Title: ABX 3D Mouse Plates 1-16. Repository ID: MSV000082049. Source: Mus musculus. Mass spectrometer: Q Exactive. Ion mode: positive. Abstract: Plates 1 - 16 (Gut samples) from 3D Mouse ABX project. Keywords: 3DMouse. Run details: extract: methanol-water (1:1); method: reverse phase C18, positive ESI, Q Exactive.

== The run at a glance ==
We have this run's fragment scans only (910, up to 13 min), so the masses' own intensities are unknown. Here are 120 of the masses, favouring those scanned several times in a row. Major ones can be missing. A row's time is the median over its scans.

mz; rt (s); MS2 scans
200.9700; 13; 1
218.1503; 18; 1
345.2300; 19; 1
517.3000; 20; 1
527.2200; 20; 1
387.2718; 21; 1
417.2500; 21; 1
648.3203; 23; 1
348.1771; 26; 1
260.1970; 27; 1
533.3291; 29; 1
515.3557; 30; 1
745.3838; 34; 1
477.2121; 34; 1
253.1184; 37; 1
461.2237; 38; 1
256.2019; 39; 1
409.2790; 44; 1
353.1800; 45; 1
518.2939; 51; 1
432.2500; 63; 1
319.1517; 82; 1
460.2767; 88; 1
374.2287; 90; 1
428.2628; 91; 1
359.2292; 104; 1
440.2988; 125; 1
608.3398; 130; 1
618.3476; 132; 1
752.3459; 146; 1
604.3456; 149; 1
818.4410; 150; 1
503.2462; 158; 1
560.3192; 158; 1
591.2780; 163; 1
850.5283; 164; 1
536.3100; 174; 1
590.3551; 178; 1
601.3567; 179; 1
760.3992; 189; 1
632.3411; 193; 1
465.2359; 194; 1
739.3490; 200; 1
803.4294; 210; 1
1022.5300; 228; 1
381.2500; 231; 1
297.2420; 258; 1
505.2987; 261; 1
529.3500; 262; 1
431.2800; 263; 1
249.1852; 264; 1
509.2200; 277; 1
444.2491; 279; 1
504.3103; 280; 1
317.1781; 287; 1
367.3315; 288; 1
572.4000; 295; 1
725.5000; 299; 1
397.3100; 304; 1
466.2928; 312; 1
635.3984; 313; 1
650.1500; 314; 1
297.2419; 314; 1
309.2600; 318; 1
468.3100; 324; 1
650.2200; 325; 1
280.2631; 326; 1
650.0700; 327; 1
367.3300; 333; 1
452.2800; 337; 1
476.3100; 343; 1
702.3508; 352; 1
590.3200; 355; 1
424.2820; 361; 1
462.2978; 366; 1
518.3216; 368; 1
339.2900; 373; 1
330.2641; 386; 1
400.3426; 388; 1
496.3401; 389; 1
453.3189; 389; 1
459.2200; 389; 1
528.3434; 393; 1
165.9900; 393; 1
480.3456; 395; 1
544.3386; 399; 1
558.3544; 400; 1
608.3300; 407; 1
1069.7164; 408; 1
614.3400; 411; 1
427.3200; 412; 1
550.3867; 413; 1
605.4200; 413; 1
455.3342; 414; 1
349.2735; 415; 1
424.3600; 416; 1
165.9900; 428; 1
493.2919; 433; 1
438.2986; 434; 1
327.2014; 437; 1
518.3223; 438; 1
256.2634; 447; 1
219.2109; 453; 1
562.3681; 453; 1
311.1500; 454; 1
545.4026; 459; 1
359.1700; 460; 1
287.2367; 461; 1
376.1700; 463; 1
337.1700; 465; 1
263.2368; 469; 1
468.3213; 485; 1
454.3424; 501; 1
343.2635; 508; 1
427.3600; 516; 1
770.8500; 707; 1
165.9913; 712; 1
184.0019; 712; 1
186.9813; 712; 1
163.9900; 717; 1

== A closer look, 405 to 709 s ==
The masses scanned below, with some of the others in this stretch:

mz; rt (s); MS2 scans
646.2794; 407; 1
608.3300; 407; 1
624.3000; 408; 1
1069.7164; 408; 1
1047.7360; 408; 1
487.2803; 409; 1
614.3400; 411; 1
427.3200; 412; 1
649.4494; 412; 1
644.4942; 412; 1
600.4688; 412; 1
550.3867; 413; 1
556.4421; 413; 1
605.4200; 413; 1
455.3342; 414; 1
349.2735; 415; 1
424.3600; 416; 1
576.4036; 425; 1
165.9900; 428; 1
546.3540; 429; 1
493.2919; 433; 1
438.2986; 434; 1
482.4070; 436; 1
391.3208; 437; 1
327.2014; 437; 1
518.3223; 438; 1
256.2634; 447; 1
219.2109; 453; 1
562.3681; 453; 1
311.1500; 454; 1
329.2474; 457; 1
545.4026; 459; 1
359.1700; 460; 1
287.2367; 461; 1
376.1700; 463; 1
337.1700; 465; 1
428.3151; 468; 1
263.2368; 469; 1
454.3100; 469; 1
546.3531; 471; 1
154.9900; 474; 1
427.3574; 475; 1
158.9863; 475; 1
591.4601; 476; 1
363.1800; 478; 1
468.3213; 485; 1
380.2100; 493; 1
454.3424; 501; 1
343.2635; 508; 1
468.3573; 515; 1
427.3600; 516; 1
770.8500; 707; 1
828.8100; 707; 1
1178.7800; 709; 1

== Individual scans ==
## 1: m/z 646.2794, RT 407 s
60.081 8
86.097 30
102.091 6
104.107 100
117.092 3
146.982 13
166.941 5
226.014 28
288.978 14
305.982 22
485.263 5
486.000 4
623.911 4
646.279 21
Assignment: Low-mass fragments fit 104.107 C5H14NO+, 86.097 C5H12N+, 60.081 C3H10N+. Often a marker: 104.107 (choline), 86.097 (leucine or isoleucine immonium); isomers are possible.

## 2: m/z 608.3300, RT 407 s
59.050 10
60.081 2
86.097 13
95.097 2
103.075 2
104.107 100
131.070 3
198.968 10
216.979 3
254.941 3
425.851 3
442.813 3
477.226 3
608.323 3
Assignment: Low-mass fragments fit 104.107 C5H14NO+, 86.097 C5H12N+, 59.050 C3H7O+. Often a marker: 104.107 (choline); isomers are possible.

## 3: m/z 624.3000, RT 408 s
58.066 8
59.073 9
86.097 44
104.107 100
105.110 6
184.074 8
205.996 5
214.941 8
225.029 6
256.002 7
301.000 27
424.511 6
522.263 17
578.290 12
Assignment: Low-mass fragments fit 104.107 C5H14NO+, 86.097 C5H12N+, 58.066 C3H8N+. Often a marker: 104.107 (choline); isomers are possible.

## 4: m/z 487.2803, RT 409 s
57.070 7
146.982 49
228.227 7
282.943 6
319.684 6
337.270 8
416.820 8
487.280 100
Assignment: Tentative composition C23H45NaO7P+.
Candidates for C23H45O7P [M+Na]+, with the chance of each: 0.11 C=COP(=O)(O)OCC(CO)OC(=O)CCCCCCCCCCCCCCCCC; 0.89 not listed

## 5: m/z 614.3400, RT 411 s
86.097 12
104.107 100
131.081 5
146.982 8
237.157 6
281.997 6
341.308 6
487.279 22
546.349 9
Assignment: Low-mass fragments fit 104.107 C5H14NO+, 86.097 C5H12N+. Often a marker: 104.107 (choline); isomers are possible.

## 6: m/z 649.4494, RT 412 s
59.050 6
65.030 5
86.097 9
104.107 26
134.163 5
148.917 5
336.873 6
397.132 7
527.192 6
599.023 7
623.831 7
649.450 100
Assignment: Low-mass fragments fit 104.107 C5H14NO+, 86.097 C5H12N+, 59.050 C3H7O+. Often a marker: 104.107 (choline), 86.097 (leucine or isoleucine immonium); isomers are possible.

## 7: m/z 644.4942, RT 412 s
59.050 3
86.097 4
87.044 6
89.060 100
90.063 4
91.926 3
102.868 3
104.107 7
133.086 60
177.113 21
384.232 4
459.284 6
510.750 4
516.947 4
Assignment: Assigned product ions: 133.086 C6H13O3+, 89.060 C4H9O2+. C32H70NO11+; most likely C32H66O11 as [M+NH4]+. No structure assigned. Class: Organooxygen compounds.
Candidates for C32H66O11 [M+NH4]+, with the chance of each: 0.37 CCCCCCCCCCCCOCCOCCOCCOCCOCCOCCOCCOCCOCCOCCO; 0.06 CC(C)CC(C)CC(CC(C)C)OCCOCCOCCOCCOCCOCCOCCOCCOCCOCCO; 0.04 CCCCCCCCCCC(C)OCCOCCOCCOCCOCCOCCOCCOCCOCCOCCO (in silico); 0.53 not listed

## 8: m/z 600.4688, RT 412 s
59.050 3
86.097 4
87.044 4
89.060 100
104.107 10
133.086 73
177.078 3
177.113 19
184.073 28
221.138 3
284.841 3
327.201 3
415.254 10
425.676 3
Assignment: [M+NH4]+ of C30H62O10; probably Polidocanol, CCCCCCCCCCCCOCCOCCOCCOCCOCCOCCOCCOCCOCCO or a near isomer. Class: Organooxygen compounds.

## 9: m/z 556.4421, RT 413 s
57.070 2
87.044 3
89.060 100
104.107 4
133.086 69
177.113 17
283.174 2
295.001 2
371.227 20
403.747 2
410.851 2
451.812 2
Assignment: Assigned ions: 371.227 C16H35O9+, 133.086 C6H13O3+, 89.060 C4H9O2+. [M+NH4]+ of C28H58O9; probably Octaethylene glycol monododecyl ether, CCCCCCCCCCCCOCCOCCOCCOCCOCCOCCOCCOCCO or a near isomer. Class: Organooxygen compounds.

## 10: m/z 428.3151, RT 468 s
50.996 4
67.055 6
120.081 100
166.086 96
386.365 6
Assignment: C27H42NO3+; most likely C27H41NO3 as [M+H]+. No structure assigned. Class: Carboxylic acids and derivatives.

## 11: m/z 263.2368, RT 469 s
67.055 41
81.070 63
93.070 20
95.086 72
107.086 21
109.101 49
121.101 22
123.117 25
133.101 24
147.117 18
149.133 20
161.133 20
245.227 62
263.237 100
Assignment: Fragment formulas: 245.227 C18H29+, 109.101 C8H13+, 95.086 C7H11+, 81.070 C6H9+. Composition C18H31O+; not identified further. Class: Fatty Acyls.

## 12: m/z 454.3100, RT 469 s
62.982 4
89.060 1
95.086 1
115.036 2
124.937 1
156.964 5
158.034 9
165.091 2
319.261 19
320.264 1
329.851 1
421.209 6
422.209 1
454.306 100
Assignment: Low-mass fragments fit 95.086 C7H11+, 89.060 C4H9O2+.

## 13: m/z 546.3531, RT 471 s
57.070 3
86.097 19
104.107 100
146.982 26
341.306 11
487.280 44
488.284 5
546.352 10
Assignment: Fragment formulas: 487.280 C23H45NaO7P+, 341.306 C21H41O3+, 146.982 C2H5NaO4P+, 104.107 C5H14NO+, 86.097 C5H12N+. C26H54NNaO7P+; most likely C26H54NO7P as [M+Na]+. No structure assigned. Class: Glycerophospholipids.

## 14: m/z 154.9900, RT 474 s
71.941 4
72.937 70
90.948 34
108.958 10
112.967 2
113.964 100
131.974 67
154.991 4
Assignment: Reads as inorganic or metal-containing ion.

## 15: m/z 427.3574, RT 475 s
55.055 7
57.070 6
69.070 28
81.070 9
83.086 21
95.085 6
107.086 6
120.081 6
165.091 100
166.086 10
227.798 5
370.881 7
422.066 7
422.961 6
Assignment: Assigned ions: 165.091 C10H13O2+, 83.086 C6H11+, 81.070 C6H9+, 69.070 C5H9+. C29H47O2+; most likely C29H46O2 as [M+H]+. No structure assigned. Class: Prenol lipids.
Candidates for C29H46O2 [M+H]+, with the chance of each: 0.49 CC(C)=CCCC(C)=CCCC(C)CCCC1(C)CCc2c(C)c(O)c(C)c(C)c2O1; 0.51 not listed

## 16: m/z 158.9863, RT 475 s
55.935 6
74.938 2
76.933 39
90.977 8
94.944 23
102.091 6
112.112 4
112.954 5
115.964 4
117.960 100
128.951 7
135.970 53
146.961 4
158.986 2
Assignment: Reads as inorganic or metal-containing ion.

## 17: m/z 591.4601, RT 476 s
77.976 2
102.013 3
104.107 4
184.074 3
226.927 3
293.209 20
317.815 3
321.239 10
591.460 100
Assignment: Tentative composition C34H64NaO6+. A better scan would help confirm this.
Candidates for C34H64O6 [M+Na]+, with the chance of each: 0.10 4,7-di(nonanoyloxy)heptyl nonanoate, CCCCCCCCC(=O)OCCCC(CCCOC(=O)CCCCCCCC)OC(=O)CCCCCCCC; 0.90 not listed

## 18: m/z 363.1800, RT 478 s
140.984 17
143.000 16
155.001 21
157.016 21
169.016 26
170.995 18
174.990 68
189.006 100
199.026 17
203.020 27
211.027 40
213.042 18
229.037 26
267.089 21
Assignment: Reads as metal adduct ion.

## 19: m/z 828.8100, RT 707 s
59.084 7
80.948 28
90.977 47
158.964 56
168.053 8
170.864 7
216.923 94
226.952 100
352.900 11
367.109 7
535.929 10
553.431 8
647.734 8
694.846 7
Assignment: Probably not a sample metabolite as such: salt cluster ion, C11H11O22ClNa13+.

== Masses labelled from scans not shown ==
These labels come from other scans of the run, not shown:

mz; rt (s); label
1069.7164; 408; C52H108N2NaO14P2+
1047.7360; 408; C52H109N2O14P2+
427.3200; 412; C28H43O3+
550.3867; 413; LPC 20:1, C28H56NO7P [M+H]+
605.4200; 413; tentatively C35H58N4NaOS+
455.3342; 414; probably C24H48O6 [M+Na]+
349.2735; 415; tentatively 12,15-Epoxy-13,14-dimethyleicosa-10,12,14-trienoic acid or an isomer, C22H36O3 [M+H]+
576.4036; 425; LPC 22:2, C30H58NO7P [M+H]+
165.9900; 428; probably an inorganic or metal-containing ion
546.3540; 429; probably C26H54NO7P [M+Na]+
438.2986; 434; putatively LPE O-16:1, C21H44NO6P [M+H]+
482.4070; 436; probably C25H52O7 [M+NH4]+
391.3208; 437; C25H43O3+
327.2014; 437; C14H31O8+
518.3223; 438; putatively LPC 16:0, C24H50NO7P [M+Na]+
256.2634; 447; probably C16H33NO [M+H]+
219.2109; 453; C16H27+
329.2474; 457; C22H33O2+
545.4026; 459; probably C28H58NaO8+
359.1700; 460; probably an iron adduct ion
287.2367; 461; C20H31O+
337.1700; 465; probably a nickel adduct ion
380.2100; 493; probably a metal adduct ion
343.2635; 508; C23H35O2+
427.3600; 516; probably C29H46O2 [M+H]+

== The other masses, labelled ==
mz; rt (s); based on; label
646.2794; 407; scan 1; unknown
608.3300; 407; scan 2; unknown
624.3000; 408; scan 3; unknown
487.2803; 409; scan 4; tentatively C23H45NaO7P+
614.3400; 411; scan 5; unknown
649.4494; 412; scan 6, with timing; probably [M+Na]+ of the molecule that gives 644.4942 (C32H66O11), in a PEG-type series, so probably a contaminant
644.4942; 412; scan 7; probably C32H66O11 [M+NH4]+, in a PEG-type series, so probably a contaminant
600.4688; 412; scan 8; likely Polidocanol or an isomer, C30H62O10 [M+NH4]+, usually a lab contaminant
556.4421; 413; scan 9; likely Octaethylene glycol monododecyl ether or an isomer, C28H58O9 [M+NH4]+, usually a lab contaminant
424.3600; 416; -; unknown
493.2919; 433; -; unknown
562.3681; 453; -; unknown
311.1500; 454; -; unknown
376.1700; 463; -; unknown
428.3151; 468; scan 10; probably C27H41NO3 [M+H]+
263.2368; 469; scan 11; C18H31O+
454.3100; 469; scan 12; unknown
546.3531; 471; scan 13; probably C26H54NO7P [M+Na]+
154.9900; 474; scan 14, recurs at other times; probably an inorganic or metal-containing ion (perhaps background, or a peak's tail)
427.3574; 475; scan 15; probably C29H46O2 [M+H]+
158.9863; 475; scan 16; probably an inorganic or metal-containing ion
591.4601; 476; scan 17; tentatively C34H64NaO6+
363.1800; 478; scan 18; probably a metal adduct ion
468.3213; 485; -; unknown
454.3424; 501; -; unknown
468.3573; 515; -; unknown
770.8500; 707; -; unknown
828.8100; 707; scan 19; probably a salt cluster ion
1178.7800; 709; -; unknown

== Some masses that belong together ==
- At 412 s, 2 masses probably come from one molecule, C32H66O11, in a PEG-type series, so probably a contaminant: 644.4942 [M+NH4]+ and 649.4494 [M+Na]+.